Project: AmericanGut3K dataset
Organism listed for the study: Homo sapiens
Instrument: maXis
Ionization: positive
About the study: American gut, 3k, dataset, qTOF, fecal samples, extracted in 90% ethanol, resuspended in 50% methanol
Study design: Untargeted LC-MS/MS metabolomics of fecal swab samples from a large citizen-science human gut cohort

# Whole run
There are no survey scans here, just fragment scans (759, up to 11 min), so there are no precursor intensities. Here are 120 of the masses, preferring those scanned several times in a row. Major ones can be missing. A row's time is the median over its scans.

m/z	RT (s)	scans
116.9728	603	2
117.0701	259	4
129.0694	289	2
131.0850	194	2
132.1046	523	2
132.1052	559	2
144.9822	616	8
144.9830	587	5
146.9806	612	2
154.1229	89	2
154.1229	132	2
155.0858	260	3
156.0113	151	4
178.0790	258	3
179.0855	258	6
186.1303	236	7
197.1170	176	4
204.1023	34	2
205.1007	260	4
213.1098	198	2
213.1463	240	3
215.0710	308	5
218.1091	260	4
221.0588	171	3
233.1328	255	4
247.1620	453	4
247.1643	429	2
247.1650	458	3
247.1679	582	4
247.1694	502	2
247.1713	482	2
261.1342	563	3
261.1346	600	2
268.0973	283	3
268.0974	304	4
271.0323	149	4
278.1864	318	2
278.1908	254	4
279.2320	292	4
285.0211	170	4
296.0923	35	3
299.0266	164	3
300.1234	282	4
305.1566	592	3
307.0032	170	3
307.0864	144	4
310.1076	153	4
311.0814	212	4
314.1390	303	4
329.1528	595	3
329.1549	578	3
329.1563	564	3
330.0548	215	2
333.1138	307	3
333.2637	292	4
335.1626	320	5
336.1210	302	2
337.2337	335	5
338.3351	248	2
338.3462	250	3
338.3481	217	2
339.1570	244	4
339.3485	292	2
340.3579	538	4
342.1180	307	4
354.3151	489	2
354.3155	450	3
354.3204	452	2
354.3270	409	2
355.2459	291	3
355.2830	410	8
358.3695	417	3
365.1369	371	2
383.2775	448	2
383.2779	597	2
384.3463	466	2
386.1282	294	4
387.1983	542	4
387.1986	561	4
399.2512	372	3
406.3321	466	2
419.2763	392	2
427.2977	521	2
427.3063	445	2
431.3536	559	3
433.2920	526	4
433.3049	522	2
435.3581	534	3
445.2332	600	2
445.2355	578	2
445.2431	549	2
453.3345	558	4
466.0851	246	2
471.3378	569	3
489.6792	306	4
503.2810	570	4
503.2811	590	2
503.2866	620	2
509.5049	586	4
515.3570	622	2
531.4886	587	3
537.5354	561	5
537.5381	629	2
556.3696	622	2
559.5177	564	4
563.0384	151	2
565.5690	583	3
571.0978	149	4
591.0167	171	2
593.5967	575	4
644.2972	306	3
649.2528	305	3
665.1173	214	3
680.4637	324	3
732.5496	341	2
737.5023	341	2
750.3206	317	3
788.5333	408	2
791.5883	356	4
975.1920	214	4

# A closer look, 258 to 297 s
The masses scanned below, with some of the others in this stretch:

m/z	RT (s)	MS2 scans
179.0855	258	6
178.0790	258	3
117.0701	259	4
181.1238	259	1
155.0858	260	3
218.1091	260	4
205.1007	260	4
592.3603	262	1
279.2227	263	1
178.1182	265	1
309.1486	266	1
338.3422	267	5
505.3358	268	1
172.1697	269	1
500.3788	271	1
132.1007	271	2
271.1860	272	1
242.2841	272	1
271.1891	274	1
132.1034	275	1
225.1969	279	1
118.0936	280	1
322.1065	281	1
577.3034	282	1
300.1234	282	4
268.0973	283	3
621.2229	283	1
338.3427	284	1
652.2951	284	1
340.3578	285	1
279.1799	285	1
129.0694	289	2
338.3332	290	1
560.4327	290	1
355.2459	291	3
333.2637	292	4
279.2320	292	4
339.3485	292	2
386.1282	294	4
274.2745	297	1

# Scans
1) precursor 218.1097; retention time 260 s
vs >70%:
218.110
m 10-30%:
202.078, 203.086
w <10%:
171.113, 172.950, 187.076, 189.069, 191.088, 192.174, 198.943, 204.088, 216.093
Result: Reads as metal adduct ion. Confidence 0.51.

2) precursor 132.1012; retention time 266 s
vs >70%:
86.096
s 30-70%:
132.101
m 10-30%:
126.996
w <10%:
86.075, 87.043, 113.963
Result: Likely formula C6H13NO2 ([M+H]+, ion C6H14NO2+). Confidence 0.93. Class: Carboxylic acids and derivatives.
Peak assignments:
132.101: precursor
87.043: C4H7O2+
86.096: C5H12N+
Structure candidates for C6H13NO2 [M+H]+, most likely first:
Isoleucine, CCC(C)C(N)C(=O)O, p=0.11
none of these, p=0.89

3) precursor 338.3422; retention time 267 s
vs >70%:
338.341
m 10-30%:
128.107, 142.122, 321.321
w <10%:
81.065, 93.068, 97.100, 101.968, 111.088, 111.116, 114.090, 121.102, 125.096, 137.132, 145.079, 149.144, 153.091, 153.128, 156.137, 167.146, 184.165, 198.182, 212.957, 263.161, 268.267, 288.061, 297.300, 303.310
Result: Best ion formula, uncertain: C22H44NO+.

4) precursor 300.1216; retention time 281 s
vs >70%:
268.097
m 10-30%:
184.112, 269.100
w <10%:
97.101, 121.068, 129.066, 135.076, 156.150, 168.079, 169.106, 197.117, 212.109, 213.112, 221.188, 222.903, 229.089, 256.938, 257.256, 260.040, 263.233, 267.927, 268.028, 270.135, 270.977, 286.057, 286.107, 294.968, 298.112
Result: Tentative formulas, best first: C17H18NO4+, score 0.48. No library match.

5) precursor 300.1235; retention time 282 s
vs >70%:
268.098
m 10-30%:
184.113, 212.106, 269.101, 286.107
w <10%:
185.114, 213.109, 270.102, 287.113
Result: Likely formula C17H17NO4 ([M+H]+, ion C17H18NO4+). Confidence 1.00. Class: Coumarins and derivatives.
Peak assignments:
286.107: C16H16NO4+
268.098: C16H14NO3+
212.106: C14H14NO+
184.113: C13H14N+
Structure candidates for C17H17NO4 [M+H]+, most likely first:
COC(=O)c1cc2cc3c4c(c2oc1=O)CCCN4CCC3 (in silico), p=0.20
none of these, p=0.80

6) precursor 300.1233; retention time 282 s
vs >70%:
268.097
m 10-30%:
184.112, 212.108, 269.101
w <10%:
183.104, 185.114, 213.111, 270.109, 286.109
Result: Likely formula C17H17NO4 ([M+H]+, ion C17H18NO4+). Confidence 1.00. Class: Coumarins and derivatives.
Peak assignments:
268.097: C16H14NO3+
212.108: C14H14NO+
184.112: C13H14N+
Structure candidates for C17H17NO4 [M+H]+, most likely first:
COC(=O)c1cc2cc3c4c(c2oc1=O)CCCN4CCC3 (in silico), p=0.20
none of these, p=0.80

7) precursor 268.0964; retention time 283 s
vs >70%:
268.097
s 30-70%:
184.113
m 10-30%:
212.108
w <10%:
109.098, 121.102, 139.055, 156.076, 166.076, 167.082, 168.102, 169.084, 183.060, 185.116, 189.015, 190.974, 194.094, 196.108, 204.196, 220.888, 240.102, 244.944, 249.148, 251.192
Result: Ion formula C16H14NO3+; adduct and structure open. A better scan would help confirm this. Confidence 0.92.
Peak assignments:
268.097: precursor
240.102: C15H14NO2+
212.108: C14H14NO+
184.113: C13H14N+
139.055: C11H7+
Structure candidates, most likely first:
Coumarin 343, O=C(O)c1cc2cc3c4c(c2oc1=O)CCCN4CCC3 as [M+H-H2O]+, p=0.29
Cc1ncc(CO)c2cc(-c3ccccc3)c(=O)oc12 as [M+H]+, p=0.05
Cc1cc2oc(=O)ccc2c2c(=O)c3c([nH]c12)CCC3 as [M+H]+, p=0.03
none of these, p=0.63

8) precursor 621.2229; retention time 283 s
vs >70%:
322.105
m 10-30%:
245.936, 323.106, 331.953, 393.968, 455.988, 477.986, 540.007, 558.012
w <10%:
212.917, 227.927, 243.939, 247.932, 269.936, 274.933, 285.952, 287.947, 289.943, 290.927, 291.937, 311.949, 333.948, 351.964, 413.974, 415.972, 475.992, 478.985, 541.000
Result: Appears at about the same time as scan 5, and the two masses fit one molecule, C17H17NO4, as [M+H]+ there and [2M+Na]+ here. That would make the ion C34H34N2NaO8+.

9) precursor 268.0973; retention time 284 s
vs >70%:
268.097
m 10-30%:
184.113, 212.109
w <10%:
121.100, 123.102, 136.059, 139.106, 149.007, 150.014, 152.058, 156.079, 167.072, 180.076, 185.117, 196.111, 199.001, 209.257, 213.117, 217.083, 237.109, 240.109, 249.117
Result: Ion formula C16H14NO3+; adduct and structure open. A better scan would help confirm this.

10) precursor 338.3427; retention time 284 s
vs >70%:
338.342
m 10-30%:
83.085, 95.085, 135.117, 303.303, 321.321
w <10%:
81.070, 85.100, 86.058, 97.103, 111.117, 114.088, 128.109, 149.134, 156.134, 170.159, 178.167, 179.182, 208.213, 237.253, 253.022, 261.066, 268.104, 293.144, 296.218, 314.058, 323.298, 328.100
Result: Likely the lipid FA 22:1 amide (C22H43NO, [M+H]+).

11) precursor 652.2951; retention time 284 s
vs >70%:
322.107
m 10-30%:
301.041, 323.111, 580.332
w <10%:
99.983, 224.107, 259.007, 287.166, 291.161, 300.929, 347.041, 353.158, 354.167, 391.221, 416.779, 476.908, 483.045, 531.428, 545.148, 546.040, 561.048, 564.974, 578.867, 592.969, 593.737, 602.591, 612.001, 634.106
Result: Tentative formulas, best first: C32H46NO13+, score 0.10. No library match.

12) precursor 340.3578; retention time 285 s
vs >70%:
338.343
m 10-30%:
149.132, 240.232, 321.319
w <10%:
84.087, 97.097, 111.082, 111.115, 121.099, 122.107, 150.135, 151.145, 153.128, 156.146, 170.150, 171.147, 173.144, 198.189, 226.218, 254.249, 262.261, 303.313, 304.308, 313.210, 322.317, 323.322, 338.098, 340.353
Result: Best ion formula, uncertain: C22H46NO+.

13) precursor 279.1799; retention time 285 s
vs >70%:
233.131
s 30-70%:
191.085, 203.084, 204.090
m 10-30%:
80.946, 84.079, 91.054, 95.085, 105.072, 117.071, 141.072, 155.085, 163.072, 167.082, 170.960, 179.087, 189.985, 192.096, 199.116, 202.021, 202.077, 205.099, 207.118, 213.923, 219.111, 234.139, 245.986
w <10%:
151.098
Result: Fragments with one fitting formula: 117.071 C9H9+. Formula: undetermined. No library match.

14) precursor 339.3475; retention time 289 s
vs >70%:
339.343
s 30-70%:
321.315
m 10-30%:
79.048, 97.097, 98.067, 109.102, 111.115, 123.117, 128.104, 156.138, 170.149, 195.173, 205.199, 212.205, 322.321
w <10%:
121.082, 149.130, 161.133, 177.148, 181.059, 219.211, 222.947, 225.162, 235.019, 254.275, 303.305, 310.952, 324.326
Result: Fragments with one fitting formula: 123.117 C9H15+, 109.102 C8H13+. Formula: undetermined. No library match.

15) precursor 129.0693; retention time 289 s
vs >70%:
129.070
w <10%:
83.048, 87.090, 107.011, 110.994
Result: Best ion formula, uncertain: C10H9+. May be an in-source fragment.

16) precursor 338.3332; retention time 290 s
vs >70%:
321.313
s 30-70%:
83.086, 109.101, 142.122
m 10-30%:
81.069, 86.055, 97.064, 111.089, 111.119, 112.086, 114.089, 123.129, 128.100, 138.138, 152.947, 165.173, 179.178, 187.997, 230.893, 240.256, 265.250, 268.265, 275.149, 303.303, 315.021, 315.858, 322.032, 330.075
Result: Fragments with one fitting formula: 109.101 C8H13+, 83.086 C6H11+. Formula: undetermined. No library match.

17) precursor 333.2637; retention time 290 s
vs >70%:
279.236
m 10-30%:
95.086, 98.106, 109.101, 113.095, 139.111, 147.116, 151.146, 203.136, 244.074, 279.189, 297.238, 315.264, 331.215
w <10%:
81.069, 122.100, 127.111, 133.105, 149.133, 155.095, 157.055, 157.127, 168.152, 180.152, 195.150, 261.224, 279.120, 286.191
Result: Ion formula C18H37O5+; adduct and structure open. A better scan would help confirm this.

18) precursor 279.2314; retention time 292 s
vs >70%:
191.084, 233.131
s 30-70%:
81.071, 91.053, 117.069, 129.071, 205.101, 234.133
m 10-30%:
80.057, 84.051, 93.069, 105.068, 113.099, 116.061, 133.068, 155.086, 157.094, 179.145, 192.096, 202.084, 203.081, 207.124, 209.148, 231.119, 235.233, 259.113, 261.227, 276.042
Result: Best ion formula, uncertain: C18H31O2+.

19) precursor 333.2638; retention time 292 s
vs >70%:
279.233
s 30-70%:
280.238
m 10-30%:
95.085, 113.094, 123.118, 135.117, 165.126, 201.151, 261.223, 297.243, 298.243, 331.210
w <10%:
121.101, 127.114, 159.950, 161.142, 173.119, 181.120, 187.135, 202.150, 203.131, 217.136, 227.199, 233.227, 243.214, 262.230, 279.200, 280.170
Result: Likely formula C18H36O5 ([M+H]+, ion C18H37O5+). Confidence 0.92. Class: Fatty Acyls.
Peak assignments:
297.243: C18H33O3+
279.233: C18H31O2+
227.199: C14H27O2+
165.126: C11H17O+
135.117: C10H15+
121.101: C9H13+
95.085: C7H11+
Structure candidates for C18H36O5 [M+H]+, most likely first:
10,11,12-trihydroxyoctadecanoic acid, CCCCCCC(O)C(O)C(O)CCCCCCCCC(=O)O, p=0.09
9,11,12-trihydroxyoctadecanoic acid, CCCCCCC(O)C(O)CC(O)CCCCCCCC(=O)O, p=0.04
9,10,12-trihydroxyoctadecanoic acid, CCCCCCC(O)CC(O)C(O)CCCCCCCC(=O)O, p=0.04
Isophloionolic acid, O=C(O)CCCCCCCC(O)C(O)CCCCCCCCO, p=0.03
none of these, p=0.80

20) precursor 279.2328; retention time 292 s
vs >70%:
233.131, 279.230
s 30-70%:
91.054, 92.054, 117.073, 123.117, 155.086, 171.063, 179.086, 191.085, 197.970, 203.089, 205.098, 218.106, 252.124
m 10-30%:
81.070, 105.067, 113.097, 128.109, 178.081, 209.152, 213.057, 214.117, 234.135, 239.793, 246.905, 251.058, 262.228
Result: Best ion formula, uncertain: C18H31O2+. A better scan would help confirm this.

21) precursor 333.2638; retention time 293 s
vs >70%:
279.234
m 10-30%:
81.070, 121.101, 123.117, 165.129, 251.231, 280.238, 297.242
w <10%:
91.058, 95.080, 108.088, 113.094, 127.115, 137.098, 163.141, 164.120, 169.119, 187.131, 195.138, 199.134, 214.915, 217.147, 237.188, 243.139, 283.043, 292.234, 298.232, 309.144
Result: Likely formula C18H36O5 ([M+H]+, ion C18H37O5+).

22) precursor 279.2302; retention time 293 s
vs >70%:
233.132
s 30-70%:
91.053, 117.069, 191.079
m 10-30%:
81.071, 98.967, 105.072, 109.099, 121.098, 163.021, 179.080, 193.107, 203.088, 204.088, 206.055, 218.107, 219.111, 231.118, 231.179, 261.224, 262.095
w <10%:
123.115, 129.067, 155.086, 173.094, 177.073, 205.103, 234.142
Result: Best ion formula, uncertain: C18H31O2+. A better scan would help confirm this.

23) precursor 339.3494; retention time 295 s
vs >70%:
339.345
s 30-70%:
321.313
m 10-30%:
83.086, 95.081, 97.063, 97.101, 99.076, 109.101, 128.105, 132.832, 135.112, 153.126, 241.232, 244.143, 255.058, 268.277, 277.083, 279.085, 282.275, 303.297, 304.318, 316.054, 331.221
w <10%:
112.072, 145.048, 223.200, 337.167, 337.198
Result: Fragments with one fitting formula: 135.112 C5H15N2O2+, 109.101 C8H13+, 97.101 C7H13+, 83.086 C6H11+. Formula: undetermined. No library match.

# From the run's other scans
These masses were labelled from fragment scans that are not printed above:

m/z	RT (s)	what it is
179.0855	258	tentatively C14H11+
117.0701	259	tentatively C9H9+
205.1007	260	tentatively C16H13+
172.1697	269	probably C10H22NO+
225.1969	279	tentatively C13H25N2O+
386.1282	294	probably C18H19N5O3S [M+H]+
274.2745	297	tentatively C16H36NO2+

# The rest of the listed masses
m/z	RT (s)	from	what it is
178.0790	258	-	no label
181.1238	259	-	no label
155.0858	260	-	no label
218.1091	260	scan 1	probably a metal adduct ion
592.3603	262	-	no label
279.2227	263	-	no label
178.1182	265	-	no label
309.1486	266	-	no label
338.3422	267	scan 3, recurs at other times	tentatively C22H44NO+ (perhaps background, or a peak's tail)
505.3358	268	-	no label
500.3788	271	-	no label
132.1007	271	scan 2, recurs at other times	probably C6H13NO2 [M+H]+ (perhaps background, or a peak's tail)
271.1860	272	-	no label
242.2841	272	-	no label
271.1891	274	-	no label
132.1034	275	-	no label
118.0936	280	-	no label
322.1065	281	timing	probably [M+Na]+ of the molecule that gives 300.1234 (C17H17NO4)
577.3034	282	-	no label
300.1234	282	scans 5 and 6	probably C17H17NO4 [M+H]+
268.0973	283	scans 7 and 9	probably C16H14NO3+
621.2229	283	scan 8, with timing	probably [2M+Na]+ of the molecule that gives 300.1234 (C17H17NO4)
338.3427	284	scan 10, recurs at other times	likely FA 22:1 amide, C22H43NO [M+H]+, usually a lab contaminant (perhaps background, or a peak's tail)
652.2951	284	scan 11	no label
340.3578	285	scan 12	tentatively C22H46NO+
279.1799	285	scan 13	no label
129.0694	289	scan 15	tentatively C10H9+
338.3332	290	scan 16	no label
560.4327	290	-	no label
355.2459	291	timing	probably [M+Na]+ of the molecule that gives 333.2637 (C18H36O5)
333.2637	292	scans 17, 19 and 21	probably C18H36O5 [M+H]+
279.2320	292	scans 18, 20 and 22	tentatively C18H31O2+
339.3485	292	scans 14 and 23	no label

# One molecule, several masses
- At 282 s, 3 masses probably come from one molecule, C17H17NO4: 300.1234 [M+H]+, 322.1065 [M+Na]+ and 621.2229 [2M+Na]+.
- At 292 s, 2 masses probably come from one molecule, C18H36O5: 333.2637 [M+H]+ and 355.2459 [M+Na]+.